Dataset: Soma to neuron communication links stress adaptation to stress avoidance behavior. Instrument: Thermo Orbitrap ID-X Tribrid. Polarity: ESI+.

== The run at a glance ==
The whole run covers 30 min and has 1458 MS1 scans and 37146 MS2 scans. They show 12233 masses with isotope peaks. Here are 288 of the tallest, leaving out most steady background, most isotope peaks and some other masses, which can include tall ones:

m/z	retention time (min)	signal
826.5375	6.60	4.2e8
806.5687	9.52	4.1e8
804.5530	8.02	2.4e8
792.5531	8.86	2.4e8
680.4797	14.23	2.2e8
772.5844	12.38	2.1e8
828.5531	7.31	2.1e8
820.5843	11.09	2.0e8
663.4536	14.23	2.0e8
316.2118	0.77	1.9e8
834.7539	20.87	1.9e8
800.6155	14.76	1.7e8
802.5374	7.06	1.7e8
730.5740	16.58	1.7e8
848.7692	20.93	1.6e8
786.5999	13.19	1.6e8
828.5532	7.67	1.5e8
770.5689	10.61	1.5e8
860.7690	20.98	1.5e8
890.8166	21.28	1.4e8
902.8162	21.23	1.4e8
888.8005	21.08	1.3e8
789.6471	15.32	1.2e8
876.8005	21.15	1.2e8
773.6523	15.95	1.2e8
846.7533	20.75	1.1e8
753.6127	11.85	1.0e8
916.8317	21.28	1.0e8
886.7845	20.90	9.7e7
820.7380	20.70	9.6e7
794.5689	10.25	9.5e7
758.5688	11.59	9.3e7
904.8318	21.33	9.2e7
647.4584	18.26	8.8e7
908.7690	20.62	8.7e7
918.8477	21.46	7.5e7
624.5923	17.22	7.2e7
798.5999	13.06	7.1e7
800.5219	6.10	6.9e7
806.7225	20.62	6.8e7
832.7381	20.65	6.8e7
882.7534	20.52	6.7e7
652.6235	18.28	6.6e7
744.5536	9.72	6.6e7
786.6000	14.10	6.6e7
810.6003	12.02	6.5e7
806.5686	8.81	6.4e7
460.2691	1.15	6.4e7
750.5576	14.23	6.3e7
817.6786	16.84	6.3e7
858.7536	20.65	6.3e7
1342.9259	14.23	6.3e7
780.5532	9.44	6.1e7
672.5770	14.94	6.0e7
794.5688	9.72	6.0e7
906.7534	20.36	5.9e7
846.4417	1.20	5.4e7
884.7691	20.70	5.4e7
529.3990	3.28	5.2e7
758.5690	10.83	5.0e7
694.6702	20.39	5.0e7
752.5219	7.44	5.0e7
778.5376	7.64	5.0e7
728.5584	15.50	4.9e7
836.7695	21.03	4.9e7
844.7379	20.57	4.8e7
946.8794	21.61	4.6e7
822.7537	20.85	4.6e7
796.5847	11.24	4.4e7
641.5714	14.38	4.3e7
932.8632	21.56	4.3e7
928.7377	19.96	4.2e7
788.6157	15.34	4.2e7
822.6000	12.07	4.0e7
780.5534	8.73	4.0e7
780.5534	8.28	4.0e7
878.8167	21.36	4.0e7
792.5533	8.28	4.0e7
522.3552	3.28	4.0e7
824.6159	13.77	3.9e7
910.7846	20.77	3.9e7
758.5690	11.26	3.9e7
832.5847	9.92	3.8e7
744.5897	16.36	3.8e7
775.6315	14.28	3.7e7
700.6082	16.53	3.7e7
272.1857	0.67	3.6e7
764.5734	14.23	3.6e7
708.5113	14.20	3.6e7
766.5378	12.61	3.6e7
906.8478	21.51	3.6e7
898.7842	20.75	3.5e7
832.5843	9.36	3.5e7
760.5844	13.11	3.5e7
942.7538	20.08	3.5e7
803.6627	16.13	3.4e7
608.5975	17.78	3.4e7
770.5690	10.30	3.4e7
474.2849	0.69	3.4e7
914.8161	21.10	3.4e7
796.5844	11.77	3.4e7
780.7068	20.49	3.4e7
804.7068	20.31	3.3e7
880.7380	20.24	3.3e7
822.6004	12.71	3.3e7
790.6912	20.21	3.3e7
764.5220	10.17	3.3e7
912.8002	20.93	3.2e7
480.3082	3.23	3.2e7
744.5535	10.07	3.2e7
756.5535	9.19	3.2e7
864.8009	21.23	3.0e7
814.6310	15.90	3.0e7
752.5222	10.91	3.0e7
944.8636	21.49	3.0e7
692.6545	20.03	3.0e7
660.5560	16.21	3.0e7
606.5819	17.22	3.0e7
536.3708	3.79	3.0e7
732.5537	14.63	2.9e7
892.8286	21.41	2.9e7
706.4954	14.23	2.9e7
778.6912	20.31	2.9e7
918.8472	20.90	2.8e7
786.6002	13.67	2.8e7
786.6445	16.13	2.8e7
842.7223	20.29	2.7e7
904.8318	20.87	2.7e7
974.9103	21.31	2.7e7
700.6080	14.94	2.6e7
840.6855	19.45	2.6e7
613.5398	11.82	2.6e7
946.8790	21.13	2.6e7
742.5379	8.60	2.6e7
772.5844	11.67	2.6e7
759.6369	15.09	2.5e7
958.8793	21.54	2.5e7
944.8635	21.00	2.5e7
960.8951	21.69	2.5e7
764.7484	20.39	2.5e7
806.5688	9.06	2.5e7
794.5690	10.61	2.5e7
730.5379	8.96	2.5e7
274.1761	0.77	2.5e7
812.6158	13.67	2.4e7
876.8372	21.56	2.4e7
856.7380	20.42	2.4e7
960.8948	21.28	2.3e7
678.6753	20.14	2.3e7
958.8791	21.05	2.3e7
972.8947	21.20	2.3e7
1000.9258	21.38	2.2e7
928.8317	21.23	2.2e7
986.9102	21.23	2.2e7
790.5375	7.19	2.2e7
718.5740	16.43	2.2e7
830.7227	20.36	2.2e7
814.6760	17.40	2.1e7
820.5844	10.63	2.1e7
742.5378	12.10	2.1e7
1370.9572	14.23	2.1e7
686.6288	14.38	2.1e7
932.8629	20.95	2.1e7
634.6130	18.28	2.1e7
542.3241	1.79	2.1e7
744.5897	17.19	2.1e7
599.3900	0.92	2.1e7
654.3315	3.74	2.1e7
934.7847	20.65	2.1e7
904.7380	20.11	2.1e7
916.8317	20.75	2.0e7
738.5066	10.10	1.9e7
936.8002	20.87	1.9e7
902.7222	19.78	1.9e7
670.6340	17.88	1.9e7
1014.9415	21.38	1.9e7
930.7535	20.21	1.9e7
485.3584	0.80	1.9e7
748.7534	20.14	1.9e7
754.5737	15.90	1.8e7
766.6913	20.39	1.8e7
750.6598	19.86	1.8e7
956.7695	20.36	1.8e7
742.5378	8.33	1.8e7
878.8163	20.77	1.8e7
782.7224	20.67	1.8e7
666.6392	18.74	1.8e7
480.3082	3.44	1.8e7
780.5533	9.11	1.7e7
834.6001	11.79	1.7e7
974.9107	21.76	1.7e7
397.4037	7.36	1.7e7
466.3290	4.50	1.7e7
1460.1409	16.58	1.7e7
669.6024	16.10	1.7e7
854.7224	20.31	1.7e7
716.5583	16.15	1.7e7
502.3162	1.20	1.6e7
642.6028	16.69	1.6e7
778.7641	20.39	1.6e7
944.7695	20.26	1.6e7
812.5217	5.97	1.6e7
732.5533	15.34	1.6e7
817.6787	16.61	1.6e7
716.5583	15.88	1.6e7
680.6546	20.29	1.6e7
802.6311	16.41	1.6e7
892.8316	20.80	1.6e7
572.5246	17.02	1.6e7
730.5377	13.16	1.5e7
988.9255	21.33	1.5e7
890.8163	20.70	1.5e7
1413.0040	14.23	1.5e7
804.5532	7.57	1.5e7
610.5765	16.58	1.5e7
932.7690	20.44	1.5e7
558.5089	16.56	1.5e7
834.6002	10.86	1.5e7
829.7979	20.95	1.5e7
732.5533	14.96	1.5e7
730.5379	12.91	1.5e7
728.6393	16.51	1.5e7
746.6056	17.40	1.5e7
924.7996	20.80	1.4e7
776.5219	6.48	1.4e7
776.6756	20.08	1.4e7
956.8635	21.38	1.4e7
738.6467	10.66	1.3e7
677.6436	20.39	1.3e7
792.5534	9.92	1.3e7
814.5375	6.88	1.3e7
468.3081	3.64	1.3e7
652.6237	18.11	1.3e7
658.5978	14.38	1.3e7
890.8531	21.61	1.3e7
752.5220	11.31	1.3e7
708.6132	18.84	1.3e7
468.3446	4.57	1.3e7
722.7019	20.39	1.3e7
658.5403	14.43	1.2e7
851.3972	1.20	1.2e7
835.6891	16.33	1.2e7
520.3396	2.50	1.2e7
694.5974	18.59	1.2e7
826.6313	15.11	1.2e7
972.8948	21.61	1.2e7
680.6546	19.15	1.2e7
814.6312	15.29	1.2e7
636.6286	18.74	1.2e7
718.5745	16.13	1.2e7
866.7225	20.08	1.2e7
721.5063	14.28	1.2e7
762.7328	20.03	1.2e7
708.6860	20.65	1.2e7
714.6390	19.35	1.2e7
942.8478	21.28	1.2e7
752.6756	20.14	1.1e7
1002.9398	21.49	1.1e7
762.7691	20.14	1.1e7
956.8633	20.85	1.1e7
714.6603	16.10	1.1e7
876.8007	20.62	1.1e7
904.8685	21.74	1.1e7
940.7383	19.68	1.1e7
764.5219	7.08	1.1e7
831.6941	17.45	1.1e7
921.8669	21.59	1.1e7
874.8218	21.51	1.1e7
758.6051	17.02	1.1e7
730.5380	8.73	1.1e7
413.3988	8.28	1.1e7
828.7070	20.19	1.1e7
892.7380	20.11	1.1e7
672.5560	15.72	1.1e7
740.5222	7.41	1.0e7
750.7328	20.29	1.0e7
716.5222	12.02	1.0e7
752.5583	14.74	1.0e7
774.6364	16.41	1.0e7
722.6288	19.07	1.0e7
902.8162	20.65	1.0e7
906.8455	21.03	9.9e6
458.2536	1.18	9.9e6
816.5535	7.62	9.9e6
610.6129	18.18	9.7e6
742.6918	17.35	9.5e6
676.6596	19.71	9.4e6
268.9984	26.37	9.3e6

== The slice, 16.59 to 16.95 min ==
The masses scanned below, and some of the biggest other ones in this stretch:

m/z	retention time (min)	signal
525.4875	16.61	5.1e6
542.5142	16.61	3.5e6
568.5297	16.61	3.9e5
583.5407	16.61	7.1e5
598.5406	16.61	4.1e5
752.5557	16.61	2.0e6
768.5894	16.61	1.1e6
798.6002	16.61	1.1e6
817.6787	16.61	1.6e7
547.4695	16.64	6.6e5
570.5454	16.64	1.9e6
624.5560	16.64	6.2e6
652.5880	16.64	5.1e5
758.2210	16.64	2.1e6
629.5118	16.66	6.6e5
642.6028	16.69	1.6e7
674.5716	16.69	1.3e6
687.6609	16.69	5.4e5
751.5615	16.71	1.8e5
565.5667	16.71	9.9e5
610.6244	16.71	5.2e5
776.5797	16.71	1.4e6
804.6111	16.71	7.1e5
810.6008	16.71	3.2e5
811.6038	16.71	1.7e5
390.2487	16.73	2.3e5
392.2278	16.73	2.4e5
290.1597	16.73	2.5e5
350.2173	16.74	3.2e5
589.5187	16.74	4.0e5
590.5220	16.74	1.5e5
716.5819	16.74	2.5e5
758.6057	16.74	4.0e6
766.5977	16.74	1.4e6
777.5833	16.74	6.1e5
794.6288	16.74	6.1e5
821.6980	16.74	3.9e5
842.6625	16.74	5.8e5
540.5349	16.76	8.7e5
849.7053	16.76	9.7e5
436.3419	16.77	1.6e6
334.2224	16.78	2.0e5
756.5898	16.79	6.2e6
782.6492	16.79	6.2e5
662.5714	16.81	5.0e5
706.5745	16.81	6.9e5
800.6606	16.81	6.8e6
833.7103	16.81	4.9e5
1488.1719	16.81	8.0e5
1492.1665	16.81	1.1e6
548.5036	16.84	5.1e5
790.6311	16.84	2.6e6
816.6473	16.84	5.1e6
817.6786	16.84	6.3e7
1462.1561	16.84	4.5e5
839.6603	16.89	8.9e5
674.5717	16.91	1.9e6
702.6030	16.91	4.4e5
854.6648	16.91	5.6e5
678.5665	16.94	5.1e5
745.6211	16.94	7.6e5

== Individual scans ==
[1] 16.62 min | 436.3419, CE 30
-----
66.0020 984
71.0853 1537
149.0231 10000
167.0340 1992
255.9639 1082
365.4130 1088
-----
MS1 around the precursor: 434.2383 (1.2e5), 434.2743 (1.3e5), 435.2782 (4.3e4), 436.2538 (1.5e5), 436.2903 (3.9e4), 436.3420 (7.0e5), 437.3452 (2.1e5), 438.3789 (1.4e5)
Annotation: Fragments: 167.0340 C8H7O4+, 149.0231 C8H5O3+, 71.0853 C5H11+. Ion C26H46NO4+, likely [M+NH4]+ of C26H42O4; structure open. Class: Benzene and substituted derivatives.
Candidates for C26H42O4 [M+NH4]+, with the chance of each: Dinonyl phthalate, CCCCCCCCCOC(=O)c1ccccc1C(=O)OCCCCCCCCC (0.11); Octyl decyl phthalate, CCCCCCCCCCOC(=O)c1ccccc1C(=O)OCCCCCCCC (0.05); 1-O-heptyl 2-O-undecyl benzene-1,2-dicarboxylate, CCCCCCCCCCCOC(=O)c1ccccc1C(=O)OCCCCCCC (0.04); bis(2-ethylheptyl) benzene-1,2-dicarboxylate, CCCCCC(CC)COC(=O)c1ccccc1C(=O)OCC(CC)CCCCC (0.03); other (0.77)

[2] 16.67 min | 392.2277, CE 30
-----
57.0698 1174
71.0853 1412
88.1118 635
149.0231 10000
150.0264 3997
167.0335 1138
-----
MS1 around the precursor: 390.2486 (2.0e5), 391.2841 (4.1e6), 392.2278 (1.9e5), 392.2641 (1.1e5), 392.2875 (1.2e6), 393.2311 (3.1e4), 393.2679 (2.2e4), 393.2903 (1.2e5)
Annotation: Best ion formula, uncertain: C18H34NO8+. This spectrum alone may not be enough to confirm it. The spectrum may be mixed.

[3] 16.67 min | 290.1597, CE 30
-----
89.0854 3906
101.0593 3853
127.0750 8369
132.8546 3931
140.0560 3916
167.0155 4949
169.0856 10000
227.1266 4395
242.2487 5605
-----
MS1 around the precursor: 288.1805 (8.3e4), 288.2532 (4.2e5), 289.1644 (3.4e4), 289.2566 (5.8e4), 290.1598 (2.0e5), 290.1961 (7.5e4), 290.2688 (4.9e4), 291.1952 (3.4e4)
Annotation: The ion is C13H24NO6+. A better scan would help confirm this.

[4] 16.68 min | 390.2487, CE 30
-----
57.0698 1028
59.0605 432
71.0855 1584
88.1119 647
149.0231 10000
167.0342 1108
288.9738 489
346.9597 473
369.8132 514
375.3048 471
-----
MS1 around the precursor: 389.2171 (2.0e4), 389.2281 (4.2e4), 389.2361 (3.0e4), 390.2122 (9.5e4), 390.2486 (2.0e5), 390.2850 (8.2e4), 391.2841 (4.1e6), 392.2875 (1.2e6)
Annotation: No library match. Formula: undetermined. Low-mass fragments fit 88.1119 C5H14N+, 71.0855 C5H11+, 57.0698 C4H9+.

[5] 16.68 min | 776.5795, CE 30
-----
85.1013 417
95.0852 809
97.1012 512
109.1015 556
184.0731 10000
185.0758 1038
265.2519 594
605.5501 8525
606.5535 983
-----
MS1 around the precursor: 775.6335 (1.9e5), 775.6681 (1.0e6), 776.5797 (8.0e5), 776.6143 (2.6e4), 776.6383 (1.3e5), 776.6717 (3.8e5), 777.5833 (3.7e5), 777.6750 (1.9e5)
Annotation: Fragments: 605.5501 C39H73O4+, 265.2519 C18H33O+, 184.0731 C5H15NO4P+, 109.1015 C8H13+, 97.1012 C7H13+, 95.0852 C7H11+. [M+H]+ of PS O-36:1, C42H82NO9P.

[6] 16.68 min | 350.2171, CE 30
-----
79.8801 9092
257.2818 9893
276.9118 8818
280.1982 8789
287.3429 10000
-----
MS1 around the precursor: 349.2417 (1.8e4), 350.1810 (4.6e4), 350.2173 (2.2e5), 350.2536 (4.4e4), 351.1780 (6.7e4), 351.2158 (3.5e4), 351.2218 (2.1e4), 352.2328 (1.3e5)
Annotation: Best ion formula, uncertain: C16H32NO7+. This ion alone may not settle the call. Some main peaks are unassigned, so the spectrum may be mixed.

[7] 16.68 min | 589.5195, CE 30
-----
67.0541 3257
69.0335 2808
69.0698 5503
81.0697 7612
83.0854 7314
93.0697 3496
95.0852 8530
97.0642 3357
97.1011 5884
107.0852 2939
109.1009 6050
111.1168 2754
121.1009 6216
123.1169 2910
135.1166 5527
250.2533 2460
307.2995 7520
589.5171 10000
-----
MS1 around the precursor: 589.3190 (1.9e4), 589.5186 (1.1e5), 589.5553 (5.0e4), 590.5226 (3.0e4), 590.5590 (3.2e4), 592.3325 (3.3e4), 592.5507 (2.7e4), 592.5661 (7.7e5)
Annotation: Fragment formulas: 307.2995 C21H39O+, 121.1009 C9H13+, 109.1009 C8H13+, 95.0852 C7H11+, 83.0854 C6H11+, 81.0697 C6H9+. Best ion formula, uncertain: C38H69O4+.

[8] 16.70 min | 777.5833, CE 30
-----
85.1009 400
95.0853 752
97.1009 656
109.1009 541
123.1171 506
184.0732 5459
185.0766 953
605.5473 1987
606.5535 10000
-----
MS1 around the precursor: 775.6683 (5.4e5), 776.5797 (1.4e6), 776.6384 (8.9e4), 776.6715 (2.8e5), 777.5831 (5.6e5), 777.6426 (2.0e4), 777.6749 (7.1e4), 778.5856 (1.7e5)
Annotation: The ion is C42H83NO9P+. The selected precursor is its M+1 isotope peak.

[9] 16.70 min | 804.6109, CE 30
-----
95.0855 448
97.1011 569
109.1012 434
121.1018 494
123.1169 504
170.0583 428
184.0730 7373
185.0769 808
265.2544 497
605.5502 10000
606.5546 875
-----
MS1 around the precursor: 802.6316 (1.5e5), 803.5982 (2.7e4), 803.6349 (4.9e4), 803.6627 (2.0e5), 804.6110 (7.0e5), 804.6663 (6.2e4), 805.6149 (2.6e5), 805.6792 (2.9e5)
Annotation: Fragment formulas: 605.5502 C39H73O4+, 184.0730 C5H15NO4P+, 97.1011 C7H13+. Best ion formula, uncertain: C44H87NO9P+.

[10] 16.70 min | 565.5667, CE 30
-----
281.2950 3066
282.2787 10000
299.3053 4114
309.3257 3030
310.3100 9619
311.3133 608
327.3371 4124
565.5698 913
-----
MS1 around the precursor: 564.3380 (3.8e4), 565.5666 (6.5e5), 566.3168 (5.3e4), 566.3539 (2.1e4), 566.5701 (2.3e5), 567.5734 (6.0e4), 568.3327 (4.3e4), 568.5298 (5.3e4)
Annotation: Fragment formulas: 327.3371 C20H43N2O+, 310.3100 C20H40NO+, 299.3053 C18H39N2O+, 282.2787 C18H36NO+. The ion is C36H73N2O2+. Class: Fatty Acyls.

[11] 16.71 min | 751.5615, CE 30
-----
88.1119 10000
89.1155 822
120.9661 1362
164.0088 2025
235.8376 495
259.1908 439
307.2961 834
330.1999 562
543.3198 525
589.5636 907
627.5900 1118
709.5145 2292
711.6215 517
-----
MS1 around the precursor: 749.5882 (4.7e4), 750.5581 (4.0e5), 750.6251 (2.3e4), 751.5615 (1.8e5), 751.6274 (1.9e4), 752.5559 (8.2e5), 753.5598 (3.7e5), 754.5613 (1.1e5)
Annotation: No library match. Formula: undetermined. Mass differences fit C3H6 to 709.5145. Low-mass fragments fit 88.1119 C5H14N+.

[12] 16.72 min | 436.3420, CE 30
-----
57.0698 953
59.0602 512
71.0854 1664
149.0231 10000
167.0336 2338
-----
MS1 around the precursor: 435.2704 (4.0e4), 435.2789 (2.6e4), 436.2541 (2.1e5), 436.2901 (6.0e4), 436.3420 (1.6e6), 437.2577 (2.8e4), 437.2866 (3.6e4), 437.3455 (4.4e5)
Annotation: Fragments: 167.0336 C8H7O4+, 149.0231 C8H5O3+, 71.0854 C5H11+, 57.0698 C4H9+. Ion C26H46NO4+, likely [M+NH4]+ of C26H42O4; structure open.

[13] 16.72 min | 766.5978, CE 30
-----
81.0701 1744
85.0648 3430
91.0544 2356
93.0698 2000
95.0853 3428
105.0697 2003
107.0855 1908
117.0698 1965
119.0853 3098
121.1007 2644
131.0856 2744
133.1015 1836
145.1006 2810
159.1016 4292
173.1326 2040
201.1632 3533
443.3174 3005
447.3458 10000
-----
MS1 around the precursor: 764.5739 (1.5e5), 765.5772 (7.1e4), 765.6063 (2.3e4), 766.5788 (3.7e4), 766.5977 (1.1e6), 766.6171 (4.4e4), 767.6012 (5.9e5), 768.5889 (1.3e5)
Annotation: Assigned ions: 447.3458 C28H47O4+, 201.1632 C15H21+, 159.1016 C8H15O3+. Best ion formula, uncertain: C48H80NO6+.

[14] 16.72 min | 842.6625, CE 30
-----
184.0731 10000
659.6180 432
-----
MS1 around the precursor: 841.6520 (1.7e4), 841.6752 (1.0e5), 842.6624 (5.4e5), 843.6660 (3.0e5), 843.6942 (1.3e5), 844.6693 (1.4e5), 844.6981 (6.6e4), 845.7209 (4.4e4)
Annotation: Lipid: PC 40:2 (C48H92NO8P, [M+H]+).

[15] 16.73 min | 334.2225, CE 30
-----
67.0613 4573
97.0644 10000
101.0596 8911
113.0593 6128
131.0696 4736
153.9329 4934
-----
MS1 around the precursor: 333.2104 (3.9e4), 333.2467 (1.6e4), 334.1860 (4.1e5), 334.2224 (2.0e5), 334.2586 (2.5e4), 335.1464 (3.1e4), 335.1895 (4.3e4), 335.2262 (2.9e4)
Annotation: Fragment formulas: 131.0696 C6H11O3+, 113.0593 C6H9O2+, 101.0596 C5H9O2+, 97.0644 C6H9O+. The ion is C16H32NO6+.

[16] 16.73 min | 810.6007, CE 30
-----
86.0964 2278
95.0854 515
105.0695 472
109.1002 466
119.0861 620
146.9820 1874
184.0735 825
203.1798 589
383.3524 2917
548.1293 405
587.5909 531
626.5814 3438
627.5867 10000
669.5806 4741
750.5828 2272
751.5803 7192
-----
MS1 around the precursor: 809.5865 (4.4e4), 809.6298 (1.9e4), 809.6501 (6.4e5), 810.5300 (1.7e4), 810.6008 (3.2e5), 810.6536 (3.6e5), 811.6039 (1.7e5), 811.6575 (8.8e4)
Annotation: Peaks explained: 669.5806 C44H77O4+, 184.0735 C5H15NO4P+, 119.0861 C9H11+, 86.0964 C5H12N+. The ion is C46H85NO8P+.

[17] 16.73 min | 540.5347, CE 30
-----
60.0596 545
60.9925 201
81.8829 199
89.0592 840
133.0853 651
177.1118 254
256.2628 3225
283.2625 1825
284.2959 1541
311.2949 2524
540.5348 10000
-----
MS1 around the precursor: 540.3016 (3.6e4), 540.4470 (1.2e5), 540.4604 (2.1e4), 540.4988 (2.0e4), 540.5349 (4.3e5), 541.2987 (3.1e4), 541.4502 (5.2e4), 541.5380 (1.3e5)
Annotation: Fragments: 283.2625 C18H35O2+, 256.2628 C16H34NO+, 60.9925 CHO3+. The ion is C34H70NO3+.

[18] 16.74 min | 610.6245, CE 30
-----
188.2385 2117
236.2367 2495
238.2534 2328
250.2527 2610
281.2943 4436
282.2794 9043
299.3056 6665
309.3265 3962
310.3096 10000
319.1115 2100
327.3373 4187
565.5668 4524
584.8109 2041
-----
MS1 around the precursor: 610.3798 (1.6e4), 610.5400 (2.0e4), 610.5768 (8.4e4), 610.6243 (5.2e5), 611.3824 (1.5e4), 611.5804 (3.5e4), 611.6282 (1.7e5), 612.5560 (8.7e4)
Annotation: Formula C38H79N3O2 ([M+H]+), rings plus double bonds: 1. No structure assigned.

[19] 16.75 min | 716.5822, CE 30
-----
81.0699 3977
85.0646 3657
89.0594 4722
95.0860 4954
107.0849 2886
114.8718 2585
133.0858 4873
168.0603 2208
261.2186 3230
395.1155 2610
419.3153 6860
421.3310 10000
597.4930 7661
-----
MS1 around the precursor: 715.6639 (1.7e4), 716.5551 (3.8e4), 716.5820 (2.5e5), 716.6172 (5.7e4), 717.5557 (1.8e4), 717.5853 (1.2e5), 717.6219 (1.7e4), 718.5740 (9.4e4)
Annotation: Assigned product ions: 421.3310 C26H45O4+, 419.3153 C26H43O4+, 95.0860 C7H11+. Best ion formula, uncertain: C44H78NO6+.

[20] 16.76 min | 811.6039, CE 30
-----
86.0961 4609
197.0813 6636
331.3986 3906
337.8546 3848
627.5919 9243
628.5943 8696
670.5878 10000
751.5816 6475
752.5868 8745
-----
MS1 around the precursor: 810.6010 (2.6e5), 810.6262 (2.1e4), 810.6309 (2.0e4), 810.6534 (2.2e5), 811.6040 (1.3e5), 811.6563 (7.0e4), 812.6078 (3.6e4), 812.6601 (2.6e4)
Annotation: Best ion formula, uncertain: C46H85NO8P+.

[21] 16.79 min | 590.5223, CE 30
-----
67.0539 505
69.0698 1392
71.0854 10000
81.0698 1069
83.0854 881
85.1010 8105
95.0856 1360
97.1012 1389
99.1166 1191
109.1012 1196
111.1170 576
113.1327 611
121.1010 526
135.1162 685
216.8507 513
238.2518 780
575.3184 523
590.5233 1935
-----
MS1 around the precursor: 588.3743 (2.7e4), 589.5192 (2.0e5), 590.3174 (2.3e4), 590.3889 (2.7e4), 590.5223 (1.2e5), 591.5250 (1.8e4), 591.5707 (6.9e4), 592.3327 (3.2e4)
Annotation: Best ion formula, uncertain: C38H69O4+.

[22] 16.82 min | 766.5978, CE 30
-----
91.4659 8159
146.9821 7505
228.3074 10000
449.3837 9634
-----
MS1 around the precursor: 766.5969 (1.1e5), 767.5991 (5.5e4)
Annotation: The ion is C48H80NO6+. A better scan would help confirm this. Some main peaks are unassigned, so the spectrum may be mixed.

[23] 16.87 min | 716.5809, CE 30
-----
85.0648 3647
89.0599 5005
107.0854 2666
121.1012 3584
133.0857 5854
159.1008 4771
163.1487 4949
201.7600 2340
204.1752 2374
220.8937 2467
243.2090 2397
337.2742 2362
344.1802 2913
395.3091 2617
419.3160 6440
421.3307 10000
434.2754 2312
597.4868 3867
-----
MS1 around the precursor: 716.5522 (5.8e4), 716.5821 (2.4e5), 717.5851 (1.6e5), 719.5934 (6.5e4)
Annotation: Fragment formulas: 597.4868 C39H65O4+, 421.3307 C26H45O4+, 163.1487 C12H19+, 159.1008 C8H15O3+, 121.1012 C9H13+, 85.0648 C5H9O+. The ion is C44H78NO6+.

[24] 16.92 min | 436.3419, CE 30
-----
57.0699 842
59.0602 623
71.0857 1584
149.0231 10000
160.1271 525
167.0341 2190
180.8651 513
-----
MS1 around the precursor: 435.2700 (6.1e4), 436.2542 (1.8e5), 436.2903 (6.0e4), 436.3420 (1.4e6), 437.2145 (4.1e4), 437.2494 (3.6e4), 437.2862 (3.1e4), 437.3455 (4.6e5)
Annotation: Assigned ions: 167.0341 C8H7O4+, 149.0231 C8H5O3+, 71.0857 C5H11+, 57.0699 C4H9+. Ion C26H46NO4+, likely [M+NH4]+ of C26H42O4; structure open. Class: Benzene and substituted derivatives.
Candidates for C26H42O4 [M+NH4]+, with the chance of each: Dinonyl phthalate, CCCCCCCCCOC(=O)c1ccccc1C(=O)OCCCCCCCCC (0.11); Octyl decyl phthalate, CCCCCCCCCCOC(=O)c1ccccc1C(=O)OCCCCCCCC (0.05); 1-O-heptyl 2-O-undecyl benzene-1,2-dicarboxylate, CCCCCCCCCCCOC(=O)c1ccccc1C(=O)OCCCCCCC (0.04); bis(2-ethylheptyl) benzene-1,2-dicarboxylate, CCCCCC(CC)COC(=O)c1ccccc1C(=O)OCC(CC)CCCCC (0.03); other (0.77)

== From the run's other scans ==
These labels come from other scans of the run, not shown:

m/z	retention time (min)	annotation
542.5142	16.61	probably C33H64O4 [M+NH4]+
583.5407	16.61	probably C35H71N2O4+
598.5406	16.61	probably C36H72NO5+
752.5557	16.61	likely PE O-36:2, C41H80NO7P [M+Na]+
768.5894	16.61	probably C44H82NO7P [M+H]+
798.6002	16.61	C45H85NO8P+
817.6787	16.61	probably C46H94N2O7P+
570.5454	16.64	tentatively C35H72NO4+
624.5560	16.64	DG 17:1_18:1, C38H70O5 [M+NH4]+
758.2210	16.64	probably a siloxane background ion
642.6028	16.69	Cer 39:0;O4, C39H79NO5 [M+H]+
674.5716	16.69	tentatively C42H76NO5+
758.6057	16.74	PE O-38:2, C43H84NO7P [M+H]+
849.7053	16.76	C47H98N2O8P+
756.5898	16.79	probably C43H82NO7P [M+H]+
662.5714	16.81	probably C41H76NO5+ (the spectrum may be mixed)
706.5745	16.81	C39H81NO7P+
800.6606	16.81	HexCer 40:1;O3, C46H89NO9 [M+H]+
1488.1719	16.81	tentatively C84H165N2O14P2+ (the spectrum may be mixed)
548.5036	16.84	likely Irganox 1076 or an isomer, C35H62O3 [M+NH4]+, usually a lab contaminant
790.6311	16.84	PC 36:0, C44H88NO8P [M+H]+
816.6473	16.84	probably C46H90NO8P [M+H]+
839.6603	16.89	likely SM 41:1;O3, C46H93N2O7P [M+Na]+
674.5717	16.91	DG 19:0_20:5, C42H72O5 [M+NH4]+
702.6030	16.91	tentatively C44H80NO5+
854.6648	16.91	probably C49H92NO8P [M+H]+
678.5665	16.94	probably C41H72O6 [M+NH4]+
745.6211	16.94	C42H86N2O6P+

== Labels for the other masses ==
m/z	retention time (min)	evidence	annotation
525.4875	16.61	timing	probably [M+H]+ of the molecule that gives 542.5142 (C33H64O4)
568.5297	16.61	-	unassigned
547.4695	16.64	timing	probably [M+Na]+ of the molecule that gives 542.5142 (C33H64O4)
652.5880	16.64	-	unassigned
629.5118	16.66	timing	probably [M+Na]+ of the molecule that gives 624.5560 (DG 17:1_18:1)
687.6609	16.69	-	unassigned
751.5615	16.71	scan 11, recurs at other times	unassigned (perhaps background, or a peak's tail)
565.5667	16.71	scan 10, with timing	C36H73N2O2+, probably an in-source fragment of the molecule that gives 610.6244 (C38H79N3O2)
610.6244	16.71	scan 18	probably C38H79N3O2 [M+H]+
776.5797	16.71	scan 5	PS O-36:1, C42H82NO9P [M+H]+
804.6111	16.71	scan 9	tentatively C44H87NO9P+
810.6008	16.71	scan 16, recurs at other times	C46H85NO8P+ (perhaps background, or a peak's tail)
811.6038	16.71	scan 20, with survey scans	probably an isotope peak of 810.6008
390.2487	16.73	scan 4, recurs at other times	unassigned (perhaps background, or a peak's tail)
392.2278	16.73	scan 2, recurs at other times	tentatively C18H34NO8+ (the spectrum may be mixed) (perhaps background, or a peak's tail)
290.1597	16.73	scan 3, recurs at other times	probably C13H24NO6+ (perhaps background, or a peak's tail)
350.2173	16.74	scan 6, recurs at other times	tentatively C16H32NO7+ (the spectrum may be mixed) (perhaps background, or a peak's tail)
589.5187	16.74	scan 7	tentatively C38H69O4+
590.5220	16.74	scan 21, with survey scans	probably an isotope peak of 589.5187
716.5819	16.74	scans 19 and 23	tentatively C44H78NO6+
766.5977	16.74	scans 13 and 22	tentatively C48H80NO6+
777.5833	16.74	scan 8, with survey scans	probably an isotope peak of 776.5797
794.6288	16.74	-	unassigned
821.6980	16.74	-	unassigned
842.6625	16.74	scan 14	PC 40:2, C48H92NO8P [M+H]+
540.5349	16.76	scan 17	C34H70NO3+
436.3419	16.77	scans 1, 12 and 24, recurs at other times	probably C26H42O4 [M+NH4]+ (perhaps background, or a peak's tail)
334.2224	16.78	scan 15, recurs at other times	C16H32NO6+ (perhaps background, or a peak's tail)
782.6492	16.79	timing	probably [M+H-H2O]+ of the molecule that gives 800.6606 (HexCer 40:1;O3)
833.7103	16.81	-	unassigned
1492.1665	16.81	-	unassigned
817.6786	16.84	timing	probably [M+H]+ of the molecule that gives 839.6603 (likely SM 41:1;O3)
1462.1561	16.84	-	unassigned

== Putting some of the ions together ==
- At 16.61 min, 3 masses probably come from one molecule, C33H64O4: 542.5142 [M+NH4]+, 525.4875 [M+H]+ and 547.4695 [M+Na]+.
- At 16.64 min, 2 masses probably come from one molecule, DG 17:1_18:1 (C38H70O5): 624.5560 [M+NH4]+ and 629.5118 [M+Na]+.
- At 16.71 min, 2 masses probably come from one molecule, C38H79N3O2: 610.6244 [M+H]+ and 565.5667 fragment.
- At 16.81 min, 2 masses probably come from one molecule, HexCer 40:1;O3 (C46H89NO9): 800.6606 [M+H]+ and 782.6492 [M+H-H2O]+.
- At 16.89 min, 2 masses probably come from one molecule, likely SM 41:1;O3 (C46H93N2O7P): 839.6603 [M+Na]+ and 817.6786 [M+H]+.